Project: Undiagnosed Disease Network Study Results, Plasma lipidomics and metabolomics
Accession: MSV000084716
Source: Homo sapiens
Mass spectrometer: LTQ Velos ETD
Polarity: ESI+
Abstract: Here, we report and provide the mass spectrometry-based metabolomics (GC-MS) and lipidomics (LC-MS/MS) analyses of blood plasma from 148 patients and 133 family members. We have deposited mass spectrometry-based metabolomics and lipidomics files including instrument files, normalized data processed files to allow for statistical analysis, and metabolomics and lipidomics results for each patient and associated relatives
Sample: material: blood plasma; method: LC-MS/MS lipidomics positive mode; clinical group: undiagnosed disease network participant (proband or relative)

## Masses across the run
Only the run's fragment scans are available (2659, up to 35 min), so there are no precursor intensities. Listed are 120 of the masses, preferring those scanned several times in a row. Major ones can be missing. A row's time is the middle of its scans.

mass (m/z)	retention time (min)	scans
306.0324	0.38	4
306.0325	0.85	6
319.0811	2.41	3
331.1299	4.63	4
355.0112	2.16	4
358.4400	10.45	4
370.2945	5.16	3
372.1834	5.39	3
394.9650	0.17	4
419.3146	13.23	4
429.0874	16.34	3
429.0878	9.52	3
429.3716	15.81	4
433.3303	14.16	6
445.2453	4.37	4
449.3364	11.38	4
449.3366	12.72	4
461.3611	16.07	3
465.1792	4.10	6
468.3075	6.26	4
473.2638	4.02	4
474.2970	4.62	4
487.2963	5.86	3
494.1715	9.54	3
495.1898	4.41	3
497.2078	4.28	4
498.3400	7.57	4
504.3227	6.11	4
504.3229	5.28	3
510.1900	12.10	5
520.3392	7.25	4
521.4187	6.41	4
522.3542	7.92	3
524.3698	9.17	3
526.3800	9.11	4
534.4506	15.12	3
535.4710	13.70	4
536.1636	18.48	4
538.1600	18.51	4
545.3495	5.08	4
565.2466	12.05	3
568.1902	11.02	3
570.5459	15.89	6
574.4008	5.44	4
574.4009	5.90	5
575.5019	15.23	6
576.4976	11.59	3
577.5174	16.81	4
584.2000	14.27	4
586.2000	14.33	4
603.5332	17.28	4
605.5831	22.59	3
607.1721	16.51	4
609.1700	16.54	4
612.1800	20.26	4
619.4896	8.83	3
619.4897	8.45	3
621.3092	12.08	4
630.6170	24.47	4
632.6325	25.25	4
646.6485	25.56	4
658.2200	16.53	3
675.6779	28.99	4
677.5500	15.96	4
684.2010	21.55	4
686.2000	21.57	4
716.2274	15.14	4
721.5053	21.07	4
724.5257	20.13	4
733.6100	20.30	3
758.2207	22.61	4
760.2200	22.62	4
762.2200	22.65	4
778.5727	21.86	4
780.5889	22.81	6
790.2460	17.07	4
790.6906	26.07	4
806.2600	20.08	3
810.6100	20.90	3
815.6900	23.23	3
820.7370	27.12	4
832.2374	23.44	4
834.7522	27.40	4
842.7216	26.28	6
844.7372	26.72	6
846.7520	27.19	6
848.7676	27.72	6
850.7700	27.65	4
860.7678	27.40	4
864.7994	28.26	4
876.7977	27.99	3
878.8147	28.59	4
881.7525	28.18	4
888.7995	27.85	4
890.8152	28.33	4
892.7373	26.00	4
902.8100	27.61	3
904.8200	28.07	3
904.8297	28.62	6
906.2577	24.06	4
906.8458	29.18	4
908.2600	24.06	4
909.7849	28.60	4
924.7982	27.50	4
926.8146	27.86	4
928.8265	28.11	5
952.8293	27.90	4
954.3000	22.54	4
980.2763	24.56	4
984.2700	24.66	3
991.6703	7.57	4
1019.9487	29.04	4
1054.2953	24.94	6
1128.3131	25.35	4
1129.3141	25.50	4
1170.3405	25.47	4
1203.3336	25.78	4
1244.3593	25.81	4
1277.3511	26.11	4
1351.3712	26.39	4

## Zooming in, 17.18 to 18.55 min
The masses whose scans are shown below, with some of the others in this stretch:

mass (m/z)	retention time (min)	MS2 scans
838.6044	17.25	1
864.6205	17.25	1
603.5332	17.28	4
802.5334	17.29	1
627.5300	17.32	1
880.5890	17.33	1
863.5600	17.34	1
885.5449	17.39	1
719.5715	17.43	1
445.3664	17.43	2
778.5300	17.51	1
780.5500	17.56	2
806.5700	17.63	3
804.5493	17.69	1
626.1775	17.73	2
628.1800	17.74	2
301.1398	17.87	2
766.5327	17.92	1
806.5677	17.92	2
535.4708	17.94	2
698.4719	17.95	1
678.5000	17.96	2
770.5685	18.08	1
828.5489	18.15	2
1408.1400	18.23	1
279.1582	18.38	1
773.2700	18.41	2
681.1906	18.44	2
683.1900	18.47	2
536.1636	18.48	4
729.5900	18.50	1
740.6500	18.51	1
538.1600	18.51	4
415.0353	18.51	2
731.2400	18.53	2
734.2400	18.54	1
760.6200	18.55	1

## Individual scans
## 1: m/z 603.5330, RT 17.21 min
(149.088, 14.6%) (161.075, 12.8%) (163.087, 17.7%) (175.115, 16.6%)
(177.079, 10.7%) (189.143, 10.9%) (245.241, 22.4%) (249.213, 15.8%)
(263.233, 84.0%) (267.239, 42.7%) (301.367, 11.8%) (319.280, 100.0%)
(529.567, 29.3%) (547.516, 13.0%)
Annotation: Tentative composition C39H71O4+. Some main peaks are unassigned, so the spectrum may be mixed.

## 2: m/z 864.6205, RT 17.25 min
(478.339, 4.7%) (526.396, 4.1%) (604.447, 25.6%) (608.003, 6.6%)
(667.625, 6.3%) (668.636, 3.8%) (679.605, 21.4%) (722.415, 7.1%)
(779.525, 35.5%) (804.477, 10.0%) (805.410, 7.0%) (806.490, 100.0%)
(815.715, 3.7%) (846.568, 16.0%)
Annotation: Tentative composition C46H90NO11S+. A better scan would help confirm this. Some main peaks are unassigned, so the spectrum may be mixed.

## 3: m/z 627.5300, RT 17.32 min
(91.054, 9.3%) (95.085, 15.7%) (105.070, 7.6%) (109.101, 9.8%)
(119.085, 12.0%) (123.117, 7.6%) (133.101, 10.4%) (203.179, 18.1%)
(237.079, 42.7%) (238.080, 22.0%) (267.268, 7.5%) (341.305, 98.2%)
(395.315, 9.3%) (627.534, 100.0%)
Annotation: Tentative composition C41H71O4+.
Peaks:
  627.534 = precursor
  395.315 = C24H43O4+
  341.305 = C21H41O3+
  267.268 = C18H35O+
  203.179 = C15H23+
  133.101 = C10H13+
  123.117 = C9H15+
  119.085 = C9H11+
  109.101 = C8H13+
  105.070 = C8H9+
  95.085 = C7H11+
  91.054 = C7H7+

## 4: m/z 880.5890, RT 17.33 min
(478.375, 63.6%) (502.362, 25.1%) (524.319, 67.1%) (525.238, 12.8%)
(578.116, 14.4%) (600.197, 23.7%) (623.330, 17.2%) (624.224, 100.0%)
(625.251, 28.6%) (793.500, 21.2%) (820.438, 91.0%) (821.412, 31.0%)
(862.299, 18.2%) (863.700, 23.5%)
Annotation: Tentative composition C45H87NO13P+. Some main peaks are unassigned, so the spectrum may be mixed.

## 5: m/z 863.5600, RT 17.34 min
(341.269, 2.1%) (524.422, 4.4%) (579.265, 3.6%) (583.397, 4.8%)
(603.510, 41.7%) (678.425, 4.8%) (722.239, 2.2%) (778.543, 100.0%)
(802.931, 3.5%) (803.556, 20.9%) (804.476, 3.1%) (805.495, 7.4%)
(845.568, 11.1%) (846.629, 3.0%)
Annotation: Tentative composition C45H84O13P+. A better scan would help confirm this.

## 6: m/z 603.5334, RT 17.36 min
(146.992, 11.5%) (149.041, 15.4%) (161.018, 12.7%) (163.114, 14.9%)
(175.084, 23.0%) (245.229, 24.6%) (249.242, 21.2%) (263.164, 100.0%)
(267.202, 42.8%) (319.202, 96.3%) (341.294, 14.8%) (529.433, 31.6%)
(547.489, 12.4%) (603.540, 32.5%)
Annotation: Tentative composition C39H71O4+. Some main peaks are unassigned, so the spectrum may be mixed.

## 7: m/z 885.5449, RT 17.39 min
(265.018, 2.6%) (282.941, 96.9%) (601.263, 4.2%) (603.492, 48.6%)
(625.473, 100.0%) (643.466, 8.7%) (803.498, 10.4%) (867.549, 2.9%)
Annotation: Tentative composition C45H83NaO13P+. A better scan would help confirm this.

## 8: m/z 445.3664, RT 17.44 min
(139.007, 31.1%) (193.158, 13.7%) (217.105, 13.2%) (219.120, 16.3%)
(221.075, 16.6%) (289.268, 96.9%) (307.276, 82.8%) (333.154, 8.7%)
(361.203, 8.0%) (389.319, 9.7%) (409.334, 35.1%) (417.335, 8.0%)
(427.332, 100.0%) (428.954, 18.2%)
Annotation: Tentative composition C29H49O3+. A better scan would help confirm this. Some main peaks are unassigned, so the spectrum may be mixed.

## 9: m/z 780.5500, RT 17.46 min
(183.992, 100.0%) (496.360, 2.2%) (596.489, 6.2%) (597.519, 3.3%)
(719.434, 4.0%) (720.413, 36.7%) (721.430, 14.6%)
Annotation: Tentative composition C44H79NO8P+. A better scan would help confirm this.
Peaks:
  183.992 = C7H5O4P+•

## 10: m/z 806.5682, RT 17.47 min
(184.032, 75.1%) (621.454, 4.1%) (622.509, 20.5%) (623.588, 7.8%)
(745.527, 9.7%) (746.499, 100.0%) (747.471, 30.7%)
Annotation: Tentative composition C46H81NO8P+. Some main peaks are unassigned, so the spectrum may be mixed.

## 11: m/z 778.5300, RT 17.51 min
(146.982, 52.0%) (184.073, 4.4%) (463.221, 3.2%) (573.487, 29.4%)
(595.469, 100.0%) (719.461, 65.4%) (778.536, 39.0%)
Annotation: Tentative composition C42H78NNaO8P+.
Peaks:
  778.536 = precursor
  719.461 = C39H69NaO8P+ loss of C3H9N
  573.487 = C37H65O4+
  146.982 = C2H5NaO4P+

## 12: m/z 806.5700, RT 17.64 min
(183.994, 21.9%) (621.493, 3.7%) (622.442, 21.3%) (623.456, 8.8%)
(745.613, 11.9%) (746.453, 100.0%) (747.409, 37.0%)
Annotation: Tentative composition C46H81NO8P+. Some main peaks are unassigned, so the spectrum may be mixed.

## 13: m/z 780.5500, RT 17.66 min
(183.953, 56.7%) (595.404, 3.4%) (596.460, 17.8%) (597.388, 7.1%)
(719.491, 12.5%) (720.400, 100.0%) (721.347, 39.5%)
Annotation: Tentative composition C44H79NO8P+. A better scan would help confirm this. Some main peaks are unassigned, so the spectrum may be mixed.

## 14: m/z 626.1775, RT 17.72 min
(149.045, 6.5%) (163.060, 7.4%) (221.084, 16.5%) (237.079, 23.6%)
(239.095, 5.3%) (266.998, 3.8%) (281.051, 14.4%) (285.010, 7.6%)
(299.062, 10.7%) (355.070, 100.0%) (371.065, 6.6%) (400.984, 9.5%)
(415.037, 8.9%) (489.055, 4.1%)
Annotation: Low-mass fragments fit 163.060 C6H11O5+, 149.045 C5H9O5+.

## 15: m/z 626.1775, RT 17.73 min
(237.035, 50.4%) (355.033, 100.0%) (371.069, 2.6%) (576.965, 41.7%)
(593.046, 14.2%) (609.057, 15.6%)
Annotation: Likely siloxane background ion. A better scan would help confirm this.

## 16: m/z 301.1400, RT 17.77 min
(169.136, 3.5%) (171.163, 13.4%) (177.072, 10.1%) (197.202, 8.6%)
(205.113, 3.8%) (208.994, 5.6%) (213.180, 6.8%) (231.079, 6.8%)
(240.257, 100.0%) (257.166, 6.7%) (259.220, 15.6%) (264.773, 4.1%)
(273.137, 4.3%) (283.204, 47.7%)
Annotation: The ion is C16H22NaO4+. Another ion of the same compound would help confirm this. Some main peaks are unassigned, so the spectrum may be mixed.

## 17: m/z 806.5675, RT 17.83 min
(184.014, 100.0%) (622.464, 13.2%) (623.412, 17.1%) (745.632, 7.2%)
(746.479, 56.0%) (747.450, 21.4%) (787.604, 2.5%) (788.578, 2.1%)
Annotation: Tentative composition C46H81NO8P+. A better scan would help confirm this.

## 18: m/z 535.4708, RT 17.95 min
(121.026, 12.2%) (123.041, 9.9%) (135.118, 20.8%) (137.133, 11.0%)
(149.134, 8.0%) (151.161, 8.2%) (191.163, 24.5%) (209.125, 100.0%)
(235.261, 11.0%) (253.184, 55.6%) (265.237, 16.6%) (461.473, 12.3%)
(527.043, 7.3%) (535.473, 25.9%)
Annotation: The ion is C34H63O4+. A better scan would help confirm this. Some main peaks are unassigned, so the spectrum may be mixed.

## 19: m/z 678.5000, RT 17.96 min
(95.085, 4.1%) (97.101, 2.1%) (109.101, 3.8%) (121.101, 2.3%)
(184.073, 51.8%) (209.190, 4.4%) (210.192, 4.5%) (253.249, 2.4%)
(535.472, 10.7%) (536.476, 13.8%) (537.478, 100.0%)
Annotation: Likely inorganic or metal-containing ion. A better scan would help confirm this.

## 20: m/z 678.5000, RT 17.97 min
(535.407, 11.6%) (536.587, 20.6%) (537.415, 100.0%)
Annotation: Likely inorganic or metal-containing ion. A better scan would help confirm this.

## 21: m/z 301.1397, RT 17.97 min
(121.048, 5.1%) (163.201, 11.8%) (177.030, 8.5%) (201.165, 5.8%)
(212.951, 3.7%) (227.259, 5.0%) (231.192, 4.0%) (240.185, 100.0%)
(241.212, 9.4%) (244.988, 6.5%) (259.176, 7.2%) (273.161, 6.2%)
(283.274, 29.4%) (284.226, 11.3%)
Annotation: The ion is C16H22NaO4+. Another ion of the same compound would help confirm this. Some main peaks are unassigned, so the spectrum may be mixed.

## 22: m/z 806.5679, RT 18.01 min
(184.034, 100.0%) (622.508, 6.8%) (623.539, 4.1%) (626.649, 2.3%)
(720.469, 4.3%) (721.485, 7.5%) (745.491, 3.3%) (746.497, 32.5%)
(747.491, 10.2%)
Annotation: Tentative composition C46H81NO8P+. A better scan would help confirm this.

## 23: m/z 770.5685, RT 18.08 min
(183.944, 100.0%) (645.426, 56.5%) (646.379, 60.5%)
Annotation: Tentative composition C43H81NO8P+. A better scan would help confirm this. Some main peaks are unassigned, so the spectrum may be mixed.

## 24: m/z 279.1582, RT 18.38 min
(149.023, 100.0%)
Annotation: C16H23O4+; most likely C16H22O4 as [M+H]+. No structure assigned.
Chance of each structure for C16H22O4 [M+H]+:
  Dibutyl phthalate, CCCCOC(=O)c1ccccc1C(=O)OCCCC 0.27
  Diisobutyl phthalate, CC(C)COC(=O)c1ccccc1C(=O)OCC(C)C 0.06
  Octyl hydrogen phthalate, CCCCCCCCOC(=O)c1ccccc1C(=O)O 0.05
  other 0.62
Peaks:
  149.023 = C8H5O3+

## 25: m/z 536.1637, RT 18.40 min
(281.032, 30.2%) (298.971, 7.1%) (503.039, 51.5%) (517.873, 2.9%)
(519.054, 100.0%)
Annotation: Likely siloxane background ion. A better scan would help confirm this.

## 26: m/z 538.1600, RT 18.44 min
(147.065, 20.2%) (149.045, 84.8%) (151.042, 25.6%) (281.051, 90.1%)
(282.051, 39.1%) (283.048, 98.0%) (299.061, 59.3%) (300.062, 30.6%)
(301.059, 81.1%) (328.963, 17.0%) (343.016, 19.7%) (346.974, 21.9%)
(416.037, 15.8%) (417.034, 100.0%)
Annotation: Low-mass fragments fit 149.045 C5H9O5+, 147.065 C6H11O4+.

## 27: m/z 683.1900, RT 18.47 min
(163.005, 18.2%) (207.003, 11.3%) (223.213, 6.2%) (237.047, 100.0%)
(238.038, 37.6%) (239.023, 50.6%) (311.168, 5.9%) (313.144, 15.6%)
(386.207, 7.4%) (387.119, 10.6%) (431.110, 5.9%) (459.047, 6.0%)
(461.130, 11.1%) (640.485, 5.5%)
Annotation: No confident match or formula.

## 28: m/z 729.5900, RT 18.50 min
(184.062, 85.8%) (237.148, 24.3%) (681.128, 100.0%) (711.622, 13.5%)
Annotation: Tentative composition C41H82N2O6P+. A better scan would help confirm this. Some main peaks are unassigned, so the spectrum may be mixed.

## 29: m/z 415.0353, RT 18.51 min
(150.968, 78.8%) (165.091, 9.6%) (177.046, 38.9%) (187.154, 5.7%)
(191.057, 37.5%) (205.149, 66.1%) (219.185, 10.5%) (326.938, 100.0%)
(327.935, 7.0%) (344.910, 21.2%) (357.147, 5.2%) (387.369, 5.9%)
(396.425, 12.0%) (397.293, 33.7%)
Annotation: Likely inorganic or metal-containing ion. A better scan would help confirm this.

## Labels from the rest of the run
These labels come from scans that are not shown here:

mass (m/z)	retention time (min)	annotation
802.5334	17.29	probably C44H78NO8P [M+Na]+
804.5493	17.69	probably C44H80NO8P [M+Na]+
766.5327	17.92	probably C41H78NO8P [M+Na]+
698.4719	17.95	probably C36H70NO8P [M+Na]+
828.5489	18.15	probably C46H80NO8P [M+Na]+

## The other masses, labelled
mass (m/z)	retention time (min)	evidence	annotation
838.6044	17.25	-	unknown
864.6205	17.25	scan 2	tentatively C46H90NO11S+ (the spectrum may be mixed)
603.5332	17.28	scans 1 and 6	tentatively C39H71O4+ (the spectrum may be mixed)
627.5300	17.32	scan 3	tentatively C41H71O4+
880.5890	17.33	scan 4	tentatively C45H87NO13P+ (the spectrum may be mixed)
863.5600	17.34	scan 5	tentatively C45H84O13P+
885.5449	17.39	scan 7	tentatively C45H83NaO13P+
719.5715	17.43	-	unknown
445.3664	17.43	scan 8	tentatively C29H49O3+ (the spectrum may be mixed)
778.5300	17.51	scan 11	tentatively C42H78NNaO8P+
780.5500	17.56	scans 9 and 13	tentatively C44H79NO8P+
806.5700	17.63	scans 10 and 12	tentatively C46H81NO8P+ (the spectrum may be mixed)
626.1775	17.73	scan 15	probably a siloxane background ion
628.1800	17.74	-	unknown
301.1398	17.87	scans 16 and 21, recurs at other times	probably C16H22NaO4+ (the spectrum may be mixed) (perhaps background, or a peak's tail)
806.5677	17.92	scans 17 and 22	tentatively C46H81NO8P+
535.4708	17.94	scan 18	probably C34H63O4+ (the spectrum may be mixed)
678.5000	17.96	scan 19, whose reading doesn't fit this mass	unknown
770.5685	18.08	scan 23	tentatively C43H81NO8P+ (the spectrum may be mixed)
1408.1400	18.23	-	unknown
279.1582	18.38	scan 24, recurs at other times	probably C16H22O4 [M+H]+ (perhaps background, or a peak's tail)
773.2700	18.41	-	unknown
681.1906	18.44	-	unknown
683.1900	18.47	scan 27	unknown
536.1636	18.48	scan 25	probably a siloxane background ion
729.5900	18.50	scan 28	tentatively C41H82N2O6P+ (the spectrum may be mixed)
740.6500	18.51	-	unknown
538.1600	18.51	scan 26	unknown
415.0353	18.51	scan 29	probably an inorganic or metal-containing ion
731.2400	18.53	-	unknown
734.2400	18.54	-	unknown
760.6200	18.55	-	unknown